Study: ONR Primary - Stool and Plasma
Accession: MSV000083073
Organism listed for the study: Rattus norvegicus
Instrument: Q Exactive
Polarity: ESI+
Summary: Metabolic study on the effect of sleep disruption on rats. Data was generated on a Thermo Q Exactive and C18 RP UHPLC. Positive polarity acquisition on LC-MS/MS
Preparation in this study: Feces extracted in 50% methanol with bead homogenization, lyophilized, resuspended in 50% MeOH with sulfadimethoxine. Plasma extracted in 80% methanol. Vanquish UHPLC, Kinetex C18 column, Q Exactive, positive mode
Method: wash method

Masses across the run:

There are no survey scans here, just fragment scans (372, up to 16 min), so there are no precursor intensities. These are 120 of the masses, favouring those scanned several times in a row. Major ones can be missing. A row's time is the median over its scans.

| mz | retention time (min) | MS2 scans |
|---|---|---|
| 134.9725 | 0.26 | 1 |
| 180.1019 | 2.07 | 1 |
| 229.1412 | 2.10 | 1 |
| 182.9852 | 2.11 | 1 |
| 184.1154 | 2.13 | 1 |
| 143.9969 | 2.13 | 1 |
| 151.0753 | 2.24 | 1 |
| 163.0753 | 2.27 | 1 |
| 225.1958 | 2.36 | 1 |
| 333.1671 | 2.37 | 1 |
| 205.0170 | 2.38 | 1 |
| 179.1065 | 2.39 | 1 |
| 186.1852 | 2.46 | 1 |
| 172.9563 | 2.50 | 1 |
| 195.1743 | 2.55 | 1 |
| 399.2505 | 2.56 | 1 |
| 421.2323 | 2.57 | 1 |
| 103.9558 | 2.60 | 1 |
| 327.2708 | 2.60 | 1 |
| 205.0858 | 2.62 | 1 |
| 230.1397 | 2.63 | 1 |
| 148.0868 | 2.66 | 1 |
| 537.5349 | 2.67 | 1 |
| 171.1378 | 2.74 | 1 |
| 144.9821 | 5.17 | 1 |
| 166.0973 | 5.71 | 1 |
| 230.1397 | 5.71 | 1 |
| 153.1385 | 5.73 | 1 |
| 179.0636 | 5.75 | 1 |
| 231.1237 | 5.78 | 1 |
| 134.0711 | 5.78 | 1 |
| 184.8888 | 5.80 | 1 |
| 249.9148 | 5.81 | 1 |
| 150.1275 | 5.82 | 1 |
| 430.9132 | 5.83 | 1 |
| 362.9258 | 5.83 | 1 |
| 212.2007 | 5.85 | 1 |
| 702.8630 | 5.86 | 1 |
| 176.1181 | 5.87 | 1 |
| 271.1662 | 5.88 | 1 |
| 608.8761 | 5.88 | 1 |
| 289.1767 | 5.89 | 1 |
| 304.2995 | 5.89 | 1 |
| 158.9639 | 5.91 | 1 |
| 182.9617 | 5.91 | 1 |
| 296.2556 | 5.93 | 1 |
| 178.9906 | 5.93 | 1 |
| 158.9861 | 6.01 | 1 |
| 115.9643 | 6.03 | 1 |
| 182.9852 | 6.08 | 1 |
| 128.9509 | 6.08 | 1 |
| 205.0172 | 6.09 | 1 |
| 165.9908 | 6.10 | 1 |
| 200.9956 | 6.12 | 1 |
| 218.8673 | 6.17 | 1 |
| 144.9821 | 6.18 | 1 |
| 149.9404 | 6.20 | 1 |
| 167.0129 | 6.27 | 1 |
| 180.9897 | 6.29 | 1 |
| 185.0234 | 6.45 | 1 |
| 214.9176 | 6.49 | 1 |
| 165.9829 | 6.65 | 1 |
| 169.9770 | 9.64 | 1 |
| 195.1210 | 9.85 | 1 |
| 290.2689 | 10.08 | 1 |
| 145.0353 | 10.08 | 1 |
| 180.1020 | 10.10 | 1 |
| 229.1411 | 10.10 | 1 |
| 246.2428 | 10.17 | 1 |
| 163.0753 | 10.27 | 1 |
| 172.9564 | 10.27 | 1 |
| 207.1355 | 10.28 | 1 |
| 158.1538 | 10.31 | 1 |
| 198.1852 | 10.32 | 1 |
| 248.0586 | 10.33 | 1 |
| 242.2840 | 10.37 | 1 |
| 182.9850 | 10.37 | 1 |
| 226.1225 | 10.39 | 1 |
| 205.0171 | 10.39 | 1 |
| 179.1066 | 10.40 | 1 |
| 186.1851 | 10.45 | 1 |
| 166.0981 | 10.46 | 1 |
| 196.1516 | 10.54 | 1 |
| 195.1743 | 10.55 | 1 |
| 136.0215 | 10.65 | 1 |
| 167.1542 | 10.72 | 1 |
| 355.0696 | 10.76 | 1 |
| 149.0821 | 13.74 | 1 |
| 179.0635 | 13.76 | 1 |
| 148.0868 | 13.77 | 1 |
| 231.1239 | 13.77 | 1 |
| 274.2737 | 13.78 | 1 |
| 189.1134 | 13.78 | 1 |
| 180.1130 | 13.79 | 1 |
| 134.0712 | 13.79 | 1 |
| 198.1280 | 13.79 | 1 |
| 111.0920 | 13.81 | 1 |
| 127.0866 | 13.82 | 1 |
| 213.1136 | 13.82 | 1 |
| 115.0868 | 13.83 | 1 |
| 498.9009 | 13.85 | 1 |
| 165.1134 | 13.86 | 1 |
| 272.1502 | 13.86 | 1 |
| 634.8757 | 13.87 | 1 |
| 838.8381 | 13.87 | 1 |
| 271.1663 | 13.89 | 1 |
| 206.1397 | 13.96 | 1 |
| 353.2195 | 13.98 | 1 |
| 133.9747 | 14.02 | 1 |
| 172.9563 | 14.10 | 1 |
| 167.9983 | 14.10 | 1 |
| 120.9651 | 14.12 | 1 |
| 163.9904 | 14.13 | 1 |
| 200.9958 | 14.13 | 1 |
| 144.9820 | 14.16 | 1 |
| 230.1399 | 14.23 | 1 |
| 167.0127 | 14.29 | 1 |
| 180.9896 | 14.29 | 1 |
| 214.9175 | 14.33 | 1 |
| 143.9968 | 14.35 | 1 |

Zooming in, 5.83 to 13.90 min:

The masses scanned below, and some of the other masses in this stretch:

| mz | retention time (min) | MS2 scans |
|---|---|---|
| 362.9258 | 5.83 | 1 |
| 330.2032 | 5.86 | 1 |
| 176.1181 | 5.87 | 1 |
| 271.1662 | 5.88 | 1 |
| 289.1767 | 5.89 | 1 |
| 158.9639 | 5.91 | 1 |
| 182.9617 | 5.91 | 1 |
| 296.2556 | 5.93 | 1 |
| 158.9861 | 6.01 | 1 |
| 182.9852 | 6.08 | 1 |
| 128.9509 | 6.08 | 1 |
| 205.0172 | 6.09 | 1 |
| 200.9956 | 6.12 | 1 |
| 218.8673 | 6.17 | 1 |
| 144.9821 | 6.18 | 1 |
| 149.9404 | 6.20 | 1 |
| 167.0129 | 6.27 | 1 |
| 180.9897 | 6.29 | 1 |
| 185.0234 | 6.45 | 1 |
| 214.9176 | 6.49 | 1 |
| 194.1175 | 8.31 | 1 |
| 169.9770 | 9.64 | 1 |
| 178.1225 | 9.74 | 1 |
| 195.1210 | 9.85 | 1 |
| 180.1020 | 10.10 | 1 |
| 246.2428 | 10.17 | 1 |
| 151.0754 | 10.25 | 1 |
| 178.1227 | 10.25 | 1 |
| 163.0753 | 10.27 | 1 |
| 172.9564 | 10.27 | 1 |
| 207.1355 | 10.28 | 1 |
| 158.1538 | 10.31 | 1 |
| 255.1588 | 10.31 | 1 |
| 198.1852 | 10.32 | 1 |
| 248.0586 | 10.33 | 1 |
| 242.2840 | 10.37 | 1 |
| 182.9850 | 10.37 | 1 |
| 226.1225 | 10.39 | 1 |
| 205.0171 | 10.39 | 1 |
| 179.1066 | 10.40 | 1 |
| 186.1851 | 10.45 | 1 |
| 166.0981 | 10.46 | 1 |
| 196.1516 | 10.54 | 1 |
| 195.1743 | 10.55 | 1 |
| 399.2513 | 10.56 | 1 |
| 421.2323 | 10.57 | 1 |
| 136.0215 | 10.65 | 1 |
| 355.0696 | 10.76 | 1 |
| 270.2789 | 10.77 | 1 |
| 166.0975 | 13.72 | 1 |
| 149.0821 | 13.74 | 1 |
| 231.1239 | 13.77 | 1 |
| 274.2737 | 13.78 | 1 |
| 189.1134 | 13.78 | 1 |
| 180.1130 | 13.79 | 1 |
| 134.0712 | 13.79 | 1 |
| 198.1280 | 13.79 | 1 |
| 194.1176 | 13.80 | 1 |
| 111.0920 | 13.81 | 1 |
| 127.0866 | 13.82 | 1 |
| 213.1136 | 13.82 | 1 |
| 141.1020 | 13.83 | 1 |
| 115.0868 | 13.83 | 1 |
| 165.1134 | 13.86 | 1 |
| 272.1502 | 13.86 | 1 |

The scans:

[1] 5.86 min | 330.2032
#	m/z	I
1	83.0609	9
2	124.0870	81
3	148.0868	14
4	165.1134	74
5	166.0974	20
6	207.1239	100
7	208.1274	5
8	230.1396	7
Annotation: Composition C16H24N7O+; not identified further. Another ion of the same compound would help confirm this.
Assigned peaks: 230.1396: C12H16N5+; 207.1239: C10H15N4O+; 166.0974: C8H12N3O+; 165.1134: C8H13N4+; 148.0868: C8H10N3+; 124.0870: C6H10N3+; 83.0609: C4H7N2+

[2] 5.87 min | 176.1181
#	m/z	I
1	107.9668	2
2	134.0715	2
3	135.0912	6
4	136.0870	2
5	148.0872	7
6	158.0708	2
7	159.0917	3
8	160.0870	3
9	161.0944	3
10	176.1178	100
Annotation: Composition C10H14N3+; not identified further.
Assigned peaks: 176.1178: C10H14N3+ precursor; 161.0944: C9H11N3+•; 160.0870: C9H10N3+ loss of CH4; 159.0917: C10H11N2+ loss of NH3; 148.0872: C8H10N3+ loss of C2H4; 136.0870: C7H10N3+ loss of C3H4; 135.0912: C8H11N2+ loss of C2H3N; 134.0715: C7H8N3+ loss of C3H6

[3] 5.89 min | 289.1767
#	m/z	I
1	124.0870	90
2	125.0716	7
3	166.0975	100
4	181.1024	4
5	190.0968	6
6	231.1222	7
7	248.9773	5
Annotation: Likely formula C14H20N6O ([M+H]+, ion C14H21N6O+).
Assigned peaks: 166.0975: C8H12N3O+; 125.0716: C6H9N2O+; 124.0870: C6H10N3+

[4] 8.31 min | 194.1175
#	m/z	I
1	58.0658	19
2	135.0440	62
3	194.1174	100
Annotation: Likely formula C11H15NO2 ([M+H]+, ion C11H16NO2+).
Ranked candidates for C11H15NO2 [M+H]+: 0.28 1,3-Benzodioxolylbutanamine, CCC(N)Cc1ccc2c(c1)OCO2; 0.03 3-[[ethyl(methyl)amino]methyl]benzoic acid, CCN(C)Cc1cccc(C(=O)O)c1; 0.69 other
Assigned peaks: 194.1174: C11H16NO2+ precursor; 135.0440: C8H7O2+ loss of C3H9N; 58.0658: C3H8N+

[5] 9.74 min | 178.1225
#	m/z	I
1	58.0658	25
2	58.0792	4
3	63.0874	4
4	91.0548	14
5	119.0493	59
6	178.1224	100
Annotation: Composition C11H16NO+; not identified further.
Ranked candidates for C11H16NO [M]+: 0.19 (3-formylphenyl)methyl-trimethylazanium, C[N+](C)(C)Cc1cccc(C=O)c1; 0.19 (2-formylphenyl)methyl-trimethylazanium, C[N+](C)(C)Cc1ccccc1C=O; 0.16 trimethyl(phenacyl)azanium, C[N+](C)(C)CC(=O)c1ccccc1; 0.04 (4-formylphenyl)methyl-trimethylazanium, C[N+](C)(C)Cc1ccc(C=O)cc1; 0.42 other
Assigned peaks: 178.1224: C11H16NO+ precursor; 119.0493: C8H7O+ loss of C3H9N; 91.0548: C7H7+ loss of C4H9NO; 58.0658: C3H8N+

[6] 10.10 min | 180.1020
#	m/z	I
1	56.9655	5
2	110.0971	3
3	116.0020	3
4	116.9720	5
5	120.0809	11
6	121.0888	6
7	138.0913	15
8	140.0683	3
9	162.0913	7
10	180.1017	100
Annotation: Composition C10H14NO2+; not identified further.
Assigned peaks: 180.1017: C10H14NO2+ precursor; 162.0913: C10H12NO+ loss of H2O; 138.0913: C8H12NO+ loss of C2H2O; 121.0888: C8H11N+•; 120.0809: C8H10N+ loss of C2H4O2; 110.0971: C7H12N+ loss of C3H2O2

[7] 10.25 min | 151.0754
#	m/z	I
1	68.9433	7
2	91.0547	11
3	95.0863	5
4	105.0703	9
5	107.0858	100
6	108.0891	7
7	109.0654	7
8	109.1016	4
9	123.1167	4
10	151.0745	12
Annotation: Likely formula C9H10O2 ([M+H]+, ion C9H11O2+).
Ranked candidates for C9H10O2 [M+H]+: 0.12 3,4-Dimethylbenzoic acid, Cc1ccc(C(=O)O)cc1C; 0.09 Hydrocinnamic acid, O=C(O)CCc1ccccc1; 0.08 3,5-dimethylbenzoic acid, Cc1cc(C)cc(C(=O)O)c1; 0.07 2,3-dimethylbenzoic acid, Cc1cccc(C(=O)O)c1C; 0.05 2,4-dimethylbenzoic acid, Cc1ccc(C(=O)O)c(C)c1; 0.59 other
Assigned peaks: 151.0745: C9H11O2+ precursor; 109.0654: C7H9O+ loss of C2H2O; 107.0858: C8H11+ loss of CO2; 105.0703: C8H9+ loss of CH2O2; 95.0863: C7H11+ loss of C2O2; 91.0547: C7H7+ loss of C2H4O2

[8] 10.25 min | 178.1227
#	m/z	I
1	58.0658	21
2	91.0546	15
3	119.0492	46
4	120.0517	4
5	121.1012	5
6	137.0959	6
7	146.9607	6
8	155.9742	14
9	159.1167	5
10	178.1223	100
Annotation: Composition C11H16NO+; not identified further.
Ranked candidates for C11H16NO [M]+: 0.18 (3-formylphenyl)methyl-trimethylazanium, C[N+](C)(C)Cc1cccc(C=O)c1; 0.18 (2-formylphenyl)methyl-trimethylazanium, C[N+](C)(C)Cc1ccccc1C=O; 0.16 trimethyl(phenacyl)azanium, C[N+](C)(C)CC(=O)c1ccccc1; 0.04 (4-formylphenyl)methyl-trimethylazanium, C[N+](C)(C)Cc1ccc(C=O)cc1; 0.44 other
Assigned peaks: 178.1223: C11H16NO+ precursor; 137.0959: C9H13O+ loss of C2H3N; 121.1012: C9H13+ loss of C2H3NO; 119.0492: C8H7O+ loss of C3H9N; 91.0546: C7H7+ loss of C4H9NO; 58.0658: C3H8N+

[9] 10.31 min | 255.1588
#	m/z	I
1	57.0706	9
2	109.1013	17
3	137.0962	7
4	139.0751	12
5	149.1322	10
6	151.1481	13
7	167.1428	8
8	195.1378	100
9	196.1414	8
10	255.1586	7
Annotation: Likely formula C14H22O4 ([M+H]+, ion C14H23O4+).
Assigned peaks: 255.1586: C14H23O4+ precursor; 195.1378: C12H19O2+ loss of C2H4O2; 167.1428: C11H19O+ loss of C3H4O3; 151.1481: C11H19+; 149.1322: C11H17+; 139.0751: C8H11O2+; 137.0962: C9H13O+; 109.1013: C8H13+; 57.0706: C4H9+

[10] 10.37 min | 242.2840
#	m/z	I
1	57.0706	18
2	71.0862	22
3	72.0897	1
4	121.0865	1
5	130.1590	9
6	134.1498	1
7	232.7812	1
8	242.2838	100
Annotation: Composition C16H36N+; not identified further. Class: Organonitrogen compounds.
Assigned peaks: 242.2838: C16H36N+ precursor; 130.1590: C8H20N+; 71.0862: C5H11+; 57.0706: C4H9+

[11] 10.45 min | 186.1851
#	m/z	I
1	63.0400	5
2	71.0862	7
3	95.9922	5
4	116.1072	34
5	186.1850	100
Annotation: Likely formula C11H23NO ([M+H]+, ion C11H24NO+).
Assigned peaks: 186.1850: C11H24NO+ precursor; 116.1072: C6H14NO+ loss of C5H10; 71.0862: C5H11+

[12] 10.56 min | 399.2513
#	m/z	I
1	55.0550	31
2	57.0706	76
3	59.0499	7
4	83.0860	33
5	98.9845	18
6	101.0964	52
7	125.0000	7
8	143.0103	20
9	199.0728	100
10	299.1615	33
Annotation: Tri(butoxyethyl)phosphate, CCCCOCCOP(=O)(OCCOCCCC)OCCOCCCC or a close isomer (C18H39O7P, [M+H]+).
Ranked candidates for C18H39O7P [M+H]+: 0.48 Tri(butoxyethyl)phosphate, CCCCOCCOP(=O)(OCCOCCCC)OCCOCCCC; 0.52 other
Assigned peaks: 299.1615: C12H28O6P+; 199.0728: C6H16O5P+; 143.0103: C2H8O5P+; 125.0000: C2H6O4P+; 101.0964: C6H13O+; 98.9845: H4O4P+; 83.0860: C6H11+; 59.0499: C3H7O+; 57.0706: C4H9+; 55.0550: C4H7+

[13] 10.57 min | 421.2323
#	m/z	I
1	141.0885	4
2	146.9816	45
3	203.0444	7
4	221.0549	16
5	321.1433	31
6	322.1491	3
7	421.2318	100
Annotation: Appears at about the same time as scan 12, and together they fit one molecule, C18H39O7P, as [M+H]+ there and [M+Na]+ here. The ion is then C18H39NaO7P+.
Assigned peaks: 421.2318: C18H39NaO7P+ precursor; 321.1433: C12H27NaO6P+; 221.0549: C6H15NaO5P+; 203.0444: C6H13NaO4P+; 146.9816: C2H5NaO4P+; 141.0885: C6H14NaO2+

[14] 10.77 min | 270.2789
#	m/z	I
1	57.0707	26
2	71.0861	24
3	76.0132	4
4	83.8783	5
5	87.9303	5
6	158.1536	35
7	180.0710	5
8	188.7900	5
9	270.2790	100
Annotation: Likely formula C17H35NO ([M+H]+, ion C17H36NO+).
Ranked candidates for C17H35NO [M+H]+: 0.16 N,N-bis(2-ethylhexyl)formamide, CCCCC(CC)CN(C=O)CC(CC)CCCC; 0.06 N,N-dioctylformamide, CCCCCCCCN(C=O)CCCCCCCC; 0.04 N-octylnonanamide, CCCCCCCCNC(=O)CCCCCCCC; 0.74 other
Assigned peaks: 270.2790: C17H36NO+ precursor; 158.1536: C9H20NO+; 71.0861: C5H11+; 57.0707: C4H9+

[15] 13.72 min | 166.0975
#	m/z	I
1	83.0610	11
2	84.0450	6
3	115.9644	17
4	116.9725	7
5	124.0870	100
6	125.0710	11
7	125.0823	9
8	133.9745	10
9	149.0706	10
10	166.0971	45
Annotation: Likely formula C8H11N3O ([M+H]+, ion C8H12N3O+).
Assigned peaks: 166.0971: C8H12N3O+ precursor; 149.0706: C8H9N2O+ loss of NH3; 125.0710: C6H9N2O+ loss of C2H3N; 124.0870: C6H10N3+ loss of C2H2O; 84.0450: C4H6NO+ loss of C4H6N2; 83.0610: C4H7N2+ loss of C4H5NO

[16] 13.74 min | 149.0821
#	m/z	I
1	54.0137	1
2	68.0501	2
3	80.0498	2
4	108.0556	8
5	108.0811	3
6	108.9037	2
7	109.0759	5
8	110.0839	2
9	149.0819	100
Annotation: Composition C7H9N4+; not identified further.
Assigned peaks: 149.0819: C7H9N4+ precursor; 109.0759: C6H9N2+ loss of CN2; 108.0556: C5H6N3+ loss of C2H3N; 80.0498: C5H6N+ loss of C2H3N3; 68.0501: C4H6N+ loss of C3H3N3

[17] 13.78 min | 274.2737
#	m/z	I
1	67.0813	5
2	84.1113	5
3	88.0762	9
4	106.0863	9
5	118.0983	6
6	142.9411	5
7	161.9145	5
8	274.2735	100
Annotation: Composition C16H36NO2+; not identified further.
Assigned peaks: 274.2735: C16H36NO2+ precursor; 106.0863: C4H12NO2+; 88.0762: C4H10NO+

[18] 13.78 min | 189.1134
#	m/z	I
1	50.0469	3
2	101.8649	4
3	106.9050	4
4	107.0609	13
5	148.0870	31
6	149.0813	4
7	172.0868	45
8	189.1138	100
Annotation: Composition C10H13N4+; not identified further.
Assigned peaks: 189.1138: C10H13N4+ precursor; 172.0868: C10H10N3+ loss of NH3; 148.0870: C8H10N3+ loss of C2H3N; 107.0609: C6H7N2+ loss of C4H6N2

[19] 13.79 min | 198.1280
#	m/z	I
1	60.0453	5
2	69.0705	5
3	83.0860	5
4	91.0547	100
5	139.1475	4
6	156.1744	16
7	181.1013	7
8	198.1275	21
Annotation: Composition C14H16N+; not identified further. Class: Benzene and substituted derivatives.
Assigned peaks: 198.1275: C14H16N+ precursor; 181.1013: C14H13+ loss of NH3; 91.0547: C7H7+; 83.0860: C6H11+; 69.0705: C5H9+

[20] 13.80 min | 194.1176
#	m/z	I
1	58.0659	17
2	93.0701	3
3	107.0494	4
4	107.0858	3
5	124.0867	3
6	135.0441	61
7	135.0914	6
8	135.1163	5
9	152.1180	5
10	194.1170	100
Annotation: Composition C11H16NO2+; not identified further.
Ranked candidates for C11H16NO2 [M]+: 0.24 (4-carboxyphenyl)methyl-trimethylazanium, C[N+](C)(C)Cc1ccc(C(=O)O)cc1; 0.76 other
Assigned peaks: 194.1170: C11H16NO2+ precursor; 135.1163: C10H15+ loss of CHNO2; 135.0441: C8H7O2+ loss of C3H9N; 107.0858: C8H11+ loss of C3H5NO2; 107.0494: C7H7O+ loss of C4H9NO; 93.0701: C7H9+; 58.0659: C3H8N+

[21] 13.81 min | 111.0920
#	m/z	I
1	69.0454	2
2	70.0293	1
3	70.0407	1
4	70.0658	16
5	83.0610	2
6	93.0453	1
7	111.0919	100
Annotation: Composition C6H11N2+; not identified further.
Assigned peaks: 111.0919: C6H11N2+ precursor; 83.0610: C4H7N2+ loss of C2H4; 70.0658: C4H8N+ loss of C2H3N; 69.0454: C3H5N2+ loss of C3H6

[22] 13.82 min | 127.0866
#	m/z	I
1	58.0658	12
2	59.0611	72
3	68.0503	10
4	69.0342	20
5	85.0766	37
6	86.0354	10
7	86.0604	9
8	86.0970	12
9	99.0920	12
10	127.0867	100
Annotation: Composition C6H11N2O+; not identified further.
Assigned peaks: 127.0867: C6H11N2O+ precursor; 99.0920: C5H11N2+ loss of CO; 86.0604: C4H8NO+ loss of C2H3N; 85.0766: C4H9N2+ loss of C2H2O; 69.0342: C4H5O+ loss of C2H6N2; 68.0503: C4H6N+ loss of C2H5NO; 59.0611: C2H7N2+ loss of C4H4O; 58.0658: C3H8N+ loss of C3H3NO

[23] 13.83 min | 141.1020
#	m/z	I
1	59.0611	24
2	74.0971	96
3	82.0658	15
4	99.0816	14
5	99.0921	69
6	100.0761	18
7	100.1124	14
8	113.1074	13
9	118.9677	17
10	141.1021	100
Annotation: Composition C7H13N2O+; not identified further.
Assigned peaks: 141.1021: C7H13N2O+ precursor; 113.1074: C6H13N2+ loss of CO; 100.0761: C5H10NO+ loss of C2H3N; 99.0921: C5H11N2+ loss of C2H2O; 82.0658: C5H8N+ loss of C2H5NO; 74.0971: C4H12N+ loss of C3HNO; 59.0611: C2H7N2+ loss of C5H6O

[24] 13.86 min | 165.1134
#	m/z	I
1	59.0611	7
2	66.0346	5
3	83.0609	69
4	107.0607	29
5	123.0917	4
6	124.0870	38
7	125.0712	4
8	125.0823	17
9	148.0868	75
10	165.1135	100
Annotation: Composition C8H13N4+; not identified further.
Assigned peaks: 165.1135: C8H13N4+ precursor; 148.0868: C8H10N3+ loss of NH3; 125.0823: C5H9N4+ loss of C3H4; 124.0870: C6H10N3+ loss of C2H3N; 123.0917: C7H11N2+ loss of CH2N2; 107.0607: C6H7N2+ loss of C2H6N2; 83.0609: C4H7N2+ loss of C4H6N2; 66.0346: C4H4N+ loss of C4H9N3; 59.0611: C2H7N2+

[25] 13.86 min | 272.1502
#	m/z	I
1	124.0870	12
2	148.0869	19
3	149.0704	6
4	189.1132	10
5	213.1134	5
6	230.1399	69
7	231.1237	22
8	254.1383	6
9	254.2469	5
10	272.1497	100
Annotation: Composition C14H18N5O+; not identified further. Another ion of the same compound would help confirm this.
Assigned peaks: 272.1497: C14H18N5O+ precursor; 231.1237: C12H15N4O+ loss of C2H3N; 230.1399: C12H16N5+ loss of C2H2O; 213.1134: C12H13N4+ loss of C2H5NO; 189.1132: C10H13N4+ loss of C4H5NO; 149.0704: C8H9N2O+; 148.0869: C8H10N3+; 124.0870: C6H10N3+

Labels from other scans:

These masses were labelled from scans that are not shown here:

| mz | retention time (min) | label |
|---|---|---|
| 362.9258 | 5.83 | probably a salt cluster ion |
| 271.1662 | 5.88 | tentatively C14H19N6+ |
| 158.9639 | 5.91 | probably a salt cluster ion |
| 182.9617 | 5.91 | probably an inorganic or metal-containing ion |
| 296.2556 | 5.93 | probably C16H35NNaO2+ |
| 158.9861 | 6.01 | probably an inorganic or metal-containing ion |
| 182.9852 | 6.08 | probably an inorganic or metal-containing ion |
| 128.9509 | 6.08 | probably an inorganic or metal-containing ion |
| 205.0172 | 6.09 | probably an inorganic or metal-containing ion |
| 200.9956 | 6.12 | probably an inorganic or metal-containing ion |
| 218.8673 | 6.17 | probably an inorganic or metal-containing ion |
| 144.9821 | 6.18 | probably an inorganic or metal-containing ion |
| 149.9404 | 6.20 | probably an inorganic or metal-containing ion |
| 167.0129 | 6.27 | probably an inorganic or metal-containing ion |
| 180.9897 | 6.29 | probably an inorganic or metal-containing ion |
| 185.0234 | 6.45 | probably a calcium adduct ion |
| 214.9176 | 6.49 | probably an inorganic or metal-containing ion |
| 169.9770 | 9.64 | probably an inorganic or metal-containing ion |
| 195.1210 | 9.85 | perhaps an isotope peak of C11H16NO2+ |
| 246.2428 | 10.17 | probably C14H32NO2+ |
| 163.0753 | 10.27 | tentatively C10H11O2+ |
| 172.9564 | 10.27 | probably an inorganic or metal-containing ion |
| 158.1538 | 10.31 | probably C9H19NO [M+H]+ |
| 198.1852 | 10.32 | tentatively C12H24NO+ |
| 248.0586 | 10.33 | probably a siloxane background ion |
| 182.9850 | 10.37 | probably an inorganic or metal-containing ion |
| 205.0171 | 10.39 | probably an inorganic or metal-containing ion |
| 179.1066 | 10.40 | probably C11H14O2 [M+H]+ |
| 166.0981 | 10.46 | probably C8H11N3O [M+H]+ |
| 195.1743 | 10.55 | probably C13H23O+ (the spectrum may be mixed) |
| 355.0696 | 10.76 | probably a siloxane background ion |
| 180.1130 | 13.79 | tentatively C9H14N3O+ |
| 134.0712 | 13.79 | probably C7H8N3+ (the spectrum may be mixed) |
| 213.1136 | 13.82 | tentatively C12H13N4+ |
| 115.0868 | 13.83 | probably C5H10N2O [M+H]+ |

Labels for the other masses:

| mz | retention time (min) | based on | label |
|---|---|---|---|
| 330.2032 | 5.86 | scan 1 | probably C16H24N7O+ |
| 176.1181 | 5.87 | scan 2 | C10H14N3+ |
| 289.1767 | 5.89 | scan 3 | probably C14H20N6O [M+H]+ |
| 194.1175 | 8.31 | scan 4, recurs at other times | probably C11H15NO2 [M+H]+ (perhaps background, or a peak's tail) |
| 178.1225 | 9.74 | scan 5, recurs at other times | C11H16NO+ (perhaps background, or a peak's tail) |
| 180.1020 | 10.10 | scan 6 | C10H14NO2+ |
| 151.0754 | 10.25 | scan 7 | probably C9H10O2 [M+H]+ |
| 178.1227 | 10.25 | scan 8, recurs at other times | C11H16NO+ (perhaps background, or a peak's tail) |
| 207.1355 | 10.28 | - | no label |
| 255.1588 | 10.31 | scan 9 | probably C14H22O4 [M+H]+ |
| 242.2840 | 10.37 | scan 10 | C16H36N+ |
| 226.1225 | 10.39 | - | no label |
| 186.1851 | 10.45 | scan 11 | probably C11H23NO [M+H]+ |
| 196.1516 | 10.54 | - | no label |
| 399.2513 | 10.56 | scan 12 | Tri(butoxyethyl)phosphate or an isomer, C18H39O7P [M+H]+, usually a lab contaminant |
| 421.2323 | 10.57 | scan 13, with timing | probably [M+Na]+ of the molecule that gives 399.2513 (Tri(butoxyethyl)phosphate or an isomer), usually a lab contaminant |
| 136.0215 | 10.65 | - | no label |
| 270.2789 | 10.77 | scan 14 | probably C17H35NO [M+H]+ |
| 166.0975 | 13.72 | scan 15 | probably C8H11N3O [M+H]+ |
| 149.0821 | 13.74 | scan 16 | C7H9N4+ |
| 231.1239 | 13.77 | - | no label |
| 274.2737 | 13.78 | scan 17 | C16H36NO2+ |
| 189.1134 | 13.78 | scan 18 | C10H13N4+ |
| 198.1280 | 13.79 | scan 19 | C14H16N+ |
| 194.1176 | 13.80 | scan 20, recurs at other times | C11H16NO2+ (perhaps background, or a peak's tail) |
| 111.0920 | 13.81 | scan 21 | C6H11N2+ |
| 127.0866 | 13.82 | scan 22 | C6H11N2O+ |
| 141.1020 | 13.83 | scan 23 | C7H13N2O+ |
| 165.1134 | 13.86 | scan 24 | C8H13N4+ |
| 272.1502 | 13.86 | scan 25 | probably C14H18N5O+ |

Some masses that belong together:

- At 10.56 min, 2 masses probably come from one molecule, Tri(butoxyethyl)phosphate or an isomer (C18H39O7P), usually a lab contaminant: 399.2513 [M+H]+ and 421.2323 [M+Na]+.